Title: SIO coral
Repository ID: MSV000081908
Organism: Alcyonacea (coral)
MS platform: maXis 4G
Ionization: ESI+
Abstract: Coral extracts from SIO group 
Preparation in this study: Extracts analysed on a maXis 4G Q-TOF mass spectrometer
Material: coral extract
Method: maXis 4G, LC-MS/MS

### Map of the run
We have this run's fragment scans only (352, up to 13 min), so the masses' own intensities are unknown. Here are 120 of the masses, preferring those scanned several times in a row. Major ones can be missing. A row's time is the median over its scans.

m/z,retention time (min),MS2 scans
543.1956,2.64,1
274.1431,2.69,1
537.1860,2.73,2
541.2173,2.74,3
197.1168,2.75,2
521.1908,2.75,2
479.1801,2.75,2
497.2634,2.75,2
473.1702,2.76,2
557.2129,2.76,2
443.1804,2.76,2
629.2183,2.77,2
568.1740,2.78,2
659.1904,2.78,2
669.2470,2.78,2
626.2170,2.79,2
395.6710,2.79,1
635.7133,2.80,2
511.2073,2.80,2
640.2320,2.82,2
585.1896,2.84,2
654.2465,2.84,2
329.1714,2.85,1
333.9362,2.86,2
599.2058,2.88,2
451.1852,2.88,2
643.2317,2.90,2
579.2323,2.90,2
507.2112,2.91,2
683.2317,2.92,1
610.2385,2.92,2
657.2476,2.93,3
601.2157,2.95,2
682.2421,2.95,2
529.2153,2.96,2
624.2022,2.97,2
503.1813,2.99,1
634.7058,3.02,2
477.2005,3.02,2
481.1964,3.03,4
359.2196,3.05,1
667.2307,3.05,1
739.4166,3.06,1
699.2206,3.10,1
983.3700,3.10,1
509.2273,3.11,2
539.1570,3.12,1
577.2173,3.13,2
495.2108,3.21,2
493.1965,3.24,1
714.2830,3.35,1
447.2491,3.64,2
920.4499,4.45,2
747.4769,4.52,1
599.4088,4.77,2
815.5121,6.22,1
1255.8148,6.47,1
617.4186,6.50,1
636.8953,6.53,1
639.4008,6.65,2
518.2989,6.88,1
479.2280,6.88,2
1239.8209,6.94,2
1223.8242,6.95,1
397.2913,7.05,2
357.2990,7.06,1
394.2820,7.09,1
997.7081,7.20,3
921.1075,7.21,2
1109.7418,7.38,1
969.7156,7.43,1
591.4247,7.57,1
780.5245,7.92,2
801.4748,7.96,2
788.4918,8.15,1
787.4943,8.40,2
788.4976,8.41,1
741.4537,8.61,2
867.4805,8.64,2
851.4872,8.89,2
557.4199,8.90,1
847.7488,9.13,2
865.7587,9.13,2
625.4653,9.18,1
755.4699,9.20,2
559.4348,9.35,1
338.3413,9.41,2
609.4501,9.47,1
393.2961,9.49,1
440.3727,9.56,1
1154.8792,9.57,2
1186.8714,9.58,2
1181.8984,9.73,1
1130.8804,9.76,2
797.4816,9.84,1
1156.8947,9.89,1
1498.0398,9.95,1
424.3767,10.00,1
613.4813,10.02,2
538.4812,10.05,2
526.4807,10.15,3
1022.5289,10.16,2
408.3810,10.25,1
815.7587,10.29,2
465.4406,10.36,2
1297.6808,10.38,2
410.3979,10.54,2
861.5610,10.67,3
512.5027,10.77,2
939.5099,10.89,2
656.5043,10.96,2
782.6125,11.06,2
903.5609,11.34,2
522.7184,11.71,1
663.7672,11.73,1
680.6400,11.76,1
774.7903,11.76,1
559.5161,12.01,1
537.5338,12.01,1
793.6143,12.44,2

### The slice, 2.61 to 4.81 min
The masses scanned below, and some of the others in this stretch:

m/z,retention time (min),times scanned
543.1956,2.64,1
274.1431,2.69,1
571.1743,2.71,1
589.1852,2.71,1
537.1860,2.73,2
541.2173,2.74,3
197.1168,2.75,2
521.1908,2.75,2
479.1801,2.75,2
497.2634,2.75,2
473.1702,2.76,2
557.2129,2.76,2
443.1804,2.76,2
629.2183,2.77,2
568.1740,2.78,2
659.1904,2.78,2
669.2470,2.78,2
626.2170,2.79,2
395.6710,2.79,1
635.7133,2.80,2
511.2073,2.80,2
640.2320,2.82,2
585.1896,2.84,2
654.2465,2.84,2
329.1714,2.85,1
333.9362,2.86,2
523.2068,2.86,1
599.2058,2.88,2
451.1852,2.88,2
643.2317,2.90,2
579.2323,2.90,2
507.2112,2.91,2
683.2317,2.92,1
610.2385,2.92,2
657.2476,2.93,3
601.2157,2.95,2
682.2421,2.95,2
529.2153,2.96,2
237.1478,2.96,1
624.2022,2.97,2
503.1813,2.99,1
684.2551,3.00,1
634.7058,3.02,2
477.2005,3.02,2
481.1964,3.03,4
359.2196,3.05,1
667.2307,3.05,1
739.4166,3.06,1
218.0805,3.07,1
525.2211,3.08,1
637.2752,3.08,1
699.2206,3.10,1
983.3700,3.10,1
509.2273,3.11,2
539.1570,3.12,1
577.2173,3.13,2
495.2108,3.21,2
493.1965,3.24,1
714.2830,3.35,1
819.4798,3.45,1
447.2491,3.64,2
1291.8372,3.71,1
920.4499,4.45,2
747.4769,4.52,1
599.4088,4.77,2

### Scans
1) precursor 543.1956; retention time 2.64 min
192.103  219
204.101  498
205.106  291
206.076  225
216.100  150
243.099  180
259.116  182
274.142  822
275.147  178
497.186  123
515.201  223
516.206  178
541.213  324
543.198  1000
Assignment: Losses from the precursor: CO to 515.201.

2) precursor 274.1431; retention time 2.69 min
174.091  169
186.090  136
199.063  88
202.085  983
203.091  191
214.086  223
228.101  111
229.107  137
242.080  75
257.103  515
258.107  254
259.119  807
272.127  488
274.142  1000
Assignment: Ion formula C16H20NO3+; adduct and structure open. Confidence 0.99.
Fragment ions: 274.142: C16H20NO3+ precursor; 259.119: C15H17NO3+•; 228.101: C14H14NO2+ loss of C2H6O; 214.086: C13H12NO2+ loss of C3H8O; 202.085: C12H12NO2+ loss of C4H8O; 186.090: C12H12NO+ loss of C4H8O2; 174.091: C11H12NO+

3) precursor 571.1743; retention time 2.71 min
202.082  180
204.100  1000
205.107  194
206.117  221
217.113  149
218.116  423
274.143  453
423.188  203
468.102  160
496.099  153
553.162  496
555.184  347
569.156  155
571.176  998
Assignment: Losses from the precursor: H2O to 553.162.

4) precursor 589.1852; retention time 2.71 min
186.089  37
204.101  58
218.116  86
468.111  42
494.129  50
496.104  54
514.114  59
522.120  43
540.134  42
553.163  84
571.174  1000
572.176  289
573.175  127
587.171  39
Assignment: Tentative composition C29H29N6O6S+. Confidence 0.60.
Fragment ions: 571.174: C29H27N6O5S+ loss of H2O; 553.163: C29H25N6O4S+ loss of 2 H2O; 540.134: C28H22N5O5S+; 522.120: C28H20N5O4S+; 514.114: C26H20N5O5S+ loss of C3H9NO; 496.104: C26H18N5O4S+; 494.129: C27H20N5O3S+; 468.111: C25H18N5O3S+; 218.116: C13H16NO2+; 204.101: C12H14NO2+

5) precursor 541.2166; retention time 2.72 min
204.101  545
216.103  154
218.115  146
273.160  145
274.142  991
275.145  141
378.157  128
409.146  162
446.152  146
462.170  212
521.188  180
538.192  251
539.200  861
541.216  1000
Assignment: Formula candidates: C20H37N4O11S+ 0.10.

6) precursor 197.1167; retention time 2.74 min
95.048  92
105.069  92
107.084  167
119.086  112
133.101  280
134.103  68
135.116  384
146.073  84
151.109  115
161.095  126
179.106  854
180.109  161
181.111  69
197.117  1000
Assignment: [M+H]+ of C11H16O3, probably Loliolide, CC1(C)CC(O)CC2(C)OC(=O)C=C12. Confidence 0.81. Class: Benzofurans.
Ranked candidates for C11H16O3 [M+H]+: Loliolide, CC1(C)CC(O)CC2(C)OC(=O)C=C12: 81%; none of these: 19%
Fragment ions: 197.117: C11H17O3+ precursor; 179.106: C11H15O2+ loss of H2O; 161.095: C11H13O+ loss of 2 H2O; 135.116: C10H15+ loss of CH2O3; 133.101: C10H13+ loss of CH2O2 + H2O; 119.086: C9H11+ loss of C2H6O3; 107.084: C8H11+ loss of C3H6O3; 105.069: C8H9+ loss of C3H8O3; 95.048: C6H7O+

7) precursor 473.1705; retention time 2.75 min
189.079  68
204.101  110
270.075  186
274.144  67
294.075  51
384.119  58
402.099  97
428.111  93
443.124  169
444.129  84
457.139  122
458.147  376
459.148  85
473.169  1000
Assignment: Tentative composition C27H25N2O6+. Confidence 0.81.
Fragment ions: 473.169: C27H25N2O6+ precursor; 458.147: C26H22N2O6+•; 457.139: C26H21N2O6+ loss of CH4; 443.124: C25H19N2O6+ loss of C2H6; 428.111: C25H18NO6+ loss of C2H7N; 294.075: C17H12NO4+; 270.075: C15H12NO4+; 204.101: C12H14NO2+

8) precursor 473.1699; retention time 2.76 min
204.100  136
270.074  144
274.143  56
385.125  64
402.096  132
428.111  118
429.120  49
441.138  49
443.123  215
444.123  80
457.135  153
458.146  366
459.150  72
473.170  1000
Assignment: Tentative composition C27H25N2O6+. Confidence 0.81.
Fragment ions: 473.170: C27H25N2O6+ precursor; 458.146: C26H22N2O6+•; 443.123: C25H19N2O6+ loss of C2H6; 429.120: C25H19NO6+•; 428.111: C25H18NO6+ loss of C2H7N; 402.096: C23H16NO6+ loss of C4H9N; 270.074: C15H12NO4+; 204.100: C12H14NO2+

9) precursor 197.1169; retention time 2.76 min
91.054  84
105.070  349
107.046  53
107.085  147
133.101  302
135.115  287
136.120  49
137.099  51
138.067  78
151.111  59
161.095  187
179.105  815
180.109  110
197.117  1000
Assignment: Tentative composition C11H17O3+. The call may need more than this one scan.

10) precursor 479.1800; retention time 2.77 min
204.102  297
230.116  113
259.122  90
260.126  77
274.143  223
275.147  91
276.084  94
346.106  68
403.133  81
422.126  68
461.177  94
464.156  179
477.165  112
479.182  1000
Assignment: Formula candidates: C18H31N4O9S+ 0.10.

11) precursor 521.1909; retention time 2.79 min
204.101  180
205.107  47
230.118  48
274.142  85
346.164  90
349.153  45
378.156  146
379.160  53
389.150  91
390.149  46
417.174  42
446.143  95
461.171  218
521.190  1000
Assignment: Losses from the precursor: C2H4O2 to 461.171, C5H8O4 to 389.150.

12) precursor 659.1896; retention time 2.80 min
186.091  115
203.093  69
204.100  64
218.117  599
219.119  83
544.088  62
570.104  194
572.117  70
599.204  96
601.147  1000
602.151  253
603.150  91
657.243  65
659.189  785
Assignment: Formula candidates: C31H35N2O12S+ 0.09.

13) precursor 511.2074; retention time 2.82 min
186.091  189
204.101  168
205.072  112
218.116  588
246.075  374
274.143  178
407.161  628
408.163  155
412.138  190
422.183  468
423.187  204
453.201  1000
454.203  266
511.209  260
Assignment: Formula candidates: C27H31N2O8+ 0.60. Under C27H31N2O8+: fragment formulas: 453.201 C25H29N2O6+, 412.138 C22H22NO7+, 407.161 C23H23N2O5+, 274.143 C16H20NO3+, 246.075 C13H12NO4+, 218.116 C13H16NO2+, 204.101 C12H14NO2+, 186.091 C12H12NO+.

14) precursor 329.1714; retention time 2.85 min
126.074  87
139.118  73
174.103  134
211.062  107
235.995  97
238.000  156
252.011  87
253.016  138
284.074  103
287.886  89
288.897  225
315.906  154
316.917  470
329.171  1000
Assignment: Tentative composition C18H26NaO4+. This ion alone may not settle the call. Much of the strong signal is not assigned to this ion.

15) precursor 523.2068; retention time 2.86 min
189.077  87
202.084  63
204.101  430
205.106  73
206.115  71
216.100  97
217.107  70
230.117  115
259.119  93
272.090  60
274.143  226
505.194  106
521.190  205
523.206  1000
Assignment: Formula candidates: C28H31N2O8+ 0.79. Top candidate: [M+H]+ of C28H30N2O8. Under C28H31N2O8+: assigned product ions: 505.194 C28H29N2O7+, 274.143 C16H20NO3+, 272.090 C15H14NO4+, 230.117 C14H16NO2+, 217.107 C10H17O5+, 204.101 C12H14NO2+. Losses from the precursor: H2O to 505.194.

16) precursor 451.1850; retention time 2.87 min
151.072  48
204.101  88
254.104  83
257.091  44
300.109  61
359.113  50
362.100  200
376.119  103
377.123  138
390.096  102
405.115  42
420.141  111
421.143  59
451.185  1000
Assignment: Losses from the precursor: CH5N to 420.141.

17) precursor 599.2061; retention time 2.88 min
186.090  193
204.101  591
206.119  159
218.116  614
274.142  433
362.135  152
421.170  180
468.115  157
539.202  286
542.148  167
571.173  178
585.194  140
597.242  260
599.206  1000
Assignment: Losses from the precursor: C2H4 to 571.173.

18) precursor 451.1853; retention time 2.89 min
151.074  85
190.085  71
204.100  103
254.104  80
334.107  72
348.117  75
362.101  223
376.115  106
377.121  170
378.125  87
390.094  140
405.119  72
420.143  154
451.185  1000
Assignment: Tentative composition C25H27N2O6+. Confidence 0.52.
Fragment ions: 451.185: C25H27N2O6+ precursor; 420.143: C24H22NO6+ loss of CH5N; 405.119: C23H19NO6+•; 362.101: C21H16NO5+ loss of C4H11NO; 334.107: C20H16NO4+; 254.104: C15H14N2O2+•; 204.100: C12H14NO2+; 190.085: C11H12NO2+; 151.074: C9H11O2+

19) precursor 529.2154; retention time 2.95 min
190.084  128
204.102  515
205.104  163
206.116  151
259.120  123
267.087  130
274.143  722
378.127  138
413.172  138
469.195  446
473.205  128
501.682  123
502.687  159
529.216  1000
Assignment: Losses from the precursor: C2H4O2 to 469.195.

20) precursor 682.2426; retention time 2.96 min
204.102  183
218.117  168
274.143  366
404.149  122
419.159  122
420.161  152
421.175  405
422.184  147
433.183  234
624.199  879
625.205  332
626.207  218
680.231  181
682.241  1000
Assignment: Formula candidates: C34H40N3O10S+ 0.13.

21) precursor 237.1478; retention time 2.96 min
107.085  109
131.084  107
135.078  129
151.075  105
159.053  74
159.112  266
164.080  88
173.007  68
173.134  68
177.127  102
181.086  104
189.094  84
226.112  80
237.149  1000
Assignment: Ion formula C14H21O3+; adduct and structure open.

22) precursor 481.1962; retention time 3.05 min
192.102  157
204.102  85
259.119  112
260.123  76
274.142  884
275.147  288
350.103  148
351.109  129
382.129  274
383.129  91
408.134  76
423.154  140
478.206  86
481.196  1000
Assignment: Tentative composition C26H29N2O7+. Confidence 0.51.
Fragment ions: 481.196: C26H29N2O7+ precursor; 423.154: C23H23N2O6+ loss of C3H6O; 382.129: C21H20NO6+ loss of C5H9NO; 351.109: C20H17NO5+•; 350.103: C20H16NO5+; 274.142: C16H20NO3+; 259.119: C15H17NO3+•; 204.102: C12H14NO2+; 192.102: C11H14NO2+

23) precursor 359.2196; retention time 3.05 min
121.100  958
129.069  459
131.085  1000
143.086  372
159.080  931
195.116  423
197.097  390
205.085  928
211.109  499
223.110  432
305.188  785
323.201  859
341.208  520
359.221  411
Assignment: Tentative composition C22H31O4+. Confidence 0.69.
Ranked candidates for C22H30O4 [M+H]+: Canrenoic acid, CC12CCC(=O)C=C1C=CC1C2CCC2(C)C1CCC2(O)CCC(=O)O: 24%; none of these: 76%
Fragment ions: 359.221: C22H31O4+ precursor; 341.208: C22H29O3+ loss of H2O; 323.201: C22H27O2+ loss of 2 H2O; 305.188: C22H25O+ loss of 3 H2O; 205.085: C12H13O3+; 195.116: C15H15+; 159.080: C11H11O+; 143.086: C11H11+; 131.085: C10H11+; 129.069: C10H9+; 121.100: C9H13+

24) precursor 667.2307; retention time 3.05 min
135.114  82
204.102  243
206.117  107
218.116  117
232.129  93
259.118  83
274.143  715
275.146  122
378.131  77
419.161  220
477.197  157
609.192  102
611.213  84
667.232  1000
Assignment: No confident match or formula.

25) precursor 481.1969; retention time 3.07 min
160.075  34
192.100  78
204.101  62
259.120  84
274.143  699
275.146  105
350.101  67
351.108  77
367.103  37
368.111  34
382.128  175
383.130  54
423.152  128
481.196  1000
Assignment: Tentative composition C26H29N2O7+. Confidence 0.51.
Fragment ions: 481.196: C26H29N2O7+ precursor; 423.152: C23H23N2O6+ loss of C3H6O; 382.128: C21H20NO6+ loss of C5H9NO; 368.111: C20H18NO6+; 351.108: C20H17NO5+•; 350.101: C20H16NO5+; 274.143: C16H20NO3+; 259.120: C15H17NO3+•; 204.101: C12H14NO2+; 192.100: C11H14NO2+; 160.075: C10H10NO+

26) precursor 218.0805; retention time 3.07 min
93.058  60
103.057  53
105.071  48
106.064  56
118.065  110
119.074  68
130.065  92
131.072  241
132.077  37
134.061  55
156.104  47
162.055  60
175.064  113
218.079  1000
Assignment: Likely formula C12H11NO3 ([M+H]+, ion C12H12NO3+).

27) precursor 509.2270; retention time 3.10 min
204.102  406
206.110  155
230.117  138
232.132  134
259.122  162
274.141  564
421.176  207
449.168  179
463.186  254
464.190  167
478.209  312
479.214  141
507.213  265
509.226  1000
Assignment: Formula candidates: C28H33N2O7+ 0.28. Losses from the precursor: C2H6O to 463.186.

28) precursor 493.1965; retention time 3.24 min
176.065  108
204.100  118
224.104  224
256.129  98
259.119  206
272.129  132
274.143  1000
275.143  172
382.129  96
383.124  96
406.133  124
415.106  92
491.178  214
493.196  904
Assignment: Tentative composition C27H29N2O7+. Confidence 0.60.
Fragment ions: 493.196: C27H29N2O7+ precursor; 383.124: C20H19N2O6+; 382.129: C21H20NO6+; 275.143: C20H19O+; 274.143: C16H20NO3+; 272.129: C16H18NO3+; 259.119: C15H17NO3+•; 224.104: C12H16O4+•

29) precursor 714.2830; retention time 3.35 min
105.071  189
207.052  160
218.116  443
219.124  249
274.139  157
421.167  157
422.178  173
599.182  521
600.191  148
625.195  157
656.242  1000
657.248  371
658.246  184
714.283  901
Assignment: No confident match or formula.

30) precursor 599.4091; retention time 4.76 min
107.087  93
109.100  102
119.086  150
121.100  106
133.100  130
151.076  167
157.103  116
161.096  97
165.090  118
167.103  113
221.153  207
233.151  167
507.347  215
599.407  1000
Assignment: Tentative composition C40H55O4+.

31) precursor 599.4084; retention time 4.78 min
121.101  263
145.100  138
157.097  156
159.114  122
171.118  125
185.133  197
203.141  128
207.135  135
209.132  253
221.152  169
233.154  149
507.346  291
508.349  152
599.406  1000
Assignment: Ion formula C40H55O4+; adduct and structure open.

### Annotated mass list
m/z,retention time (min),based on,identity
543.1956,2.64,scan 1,unknown
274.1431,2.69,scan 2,C16H20NO3+
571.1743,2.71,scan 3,unknown
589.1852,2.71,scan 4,tentatively C29H29N6O6S+
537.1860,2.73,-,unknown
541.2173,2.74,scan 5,unknown
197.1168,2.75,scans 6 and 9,"likely Loliolide, C11H16O3 [M+H]+"
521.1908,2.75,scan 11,unknown
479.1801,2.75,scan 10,unknown
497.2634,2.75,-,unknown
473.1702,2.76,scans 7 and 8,tentatively C27H25N2O6+
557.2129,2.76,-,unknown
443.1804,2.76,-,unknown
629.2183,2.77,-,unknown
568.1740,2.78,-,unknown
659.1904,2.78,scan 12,unknown
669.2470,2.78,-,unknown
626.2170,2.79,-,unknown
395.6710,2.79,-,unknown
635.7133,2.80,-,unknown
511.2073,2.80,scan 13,unknown
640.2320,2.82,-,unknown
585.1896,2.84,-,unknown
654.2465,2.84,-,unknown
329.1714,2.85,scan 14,tentatively C18H26NaO4+ (the spectrum may be mixed)
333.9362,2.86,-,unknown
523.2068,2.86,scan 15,unknown
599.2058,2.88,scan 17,unknown
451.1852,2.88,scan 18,tentatively C25H27N2O6+
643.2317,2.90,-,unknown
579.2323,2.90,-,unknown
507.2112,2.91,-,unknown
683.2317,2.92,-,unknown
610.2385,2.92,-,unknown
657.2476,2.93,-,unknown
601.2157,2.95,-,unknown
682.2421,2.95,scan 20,unknown
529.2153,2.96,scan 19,unknown
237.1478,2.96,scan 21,probably C14H21O3+
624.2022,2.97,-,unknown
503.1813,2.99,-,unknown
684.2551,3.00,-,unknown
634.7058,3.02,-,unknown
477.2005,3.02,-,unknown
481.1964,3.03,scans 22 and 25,tentatively C26H29N2O7+
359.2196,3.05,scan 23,tentatively C22H31O4+
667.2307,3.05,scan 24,unknown
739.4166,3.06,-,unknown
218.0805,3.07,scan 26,probably C12H11NO3 [M+H]+
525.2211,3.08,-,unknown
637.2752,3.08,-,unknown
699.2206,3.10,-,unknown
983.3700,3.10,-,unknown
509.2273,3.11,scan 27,unknown
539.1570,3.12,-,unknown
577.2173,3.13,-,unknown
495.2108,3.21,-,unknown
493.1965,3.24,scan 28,tentatively C27H29N2O7+
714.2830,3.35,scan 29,unknown
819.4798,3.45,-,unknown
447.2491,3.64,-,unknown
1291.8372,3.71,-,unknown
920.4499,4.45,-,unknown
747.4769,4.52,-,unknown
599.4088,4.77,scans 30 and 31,tentatively C40H55O4+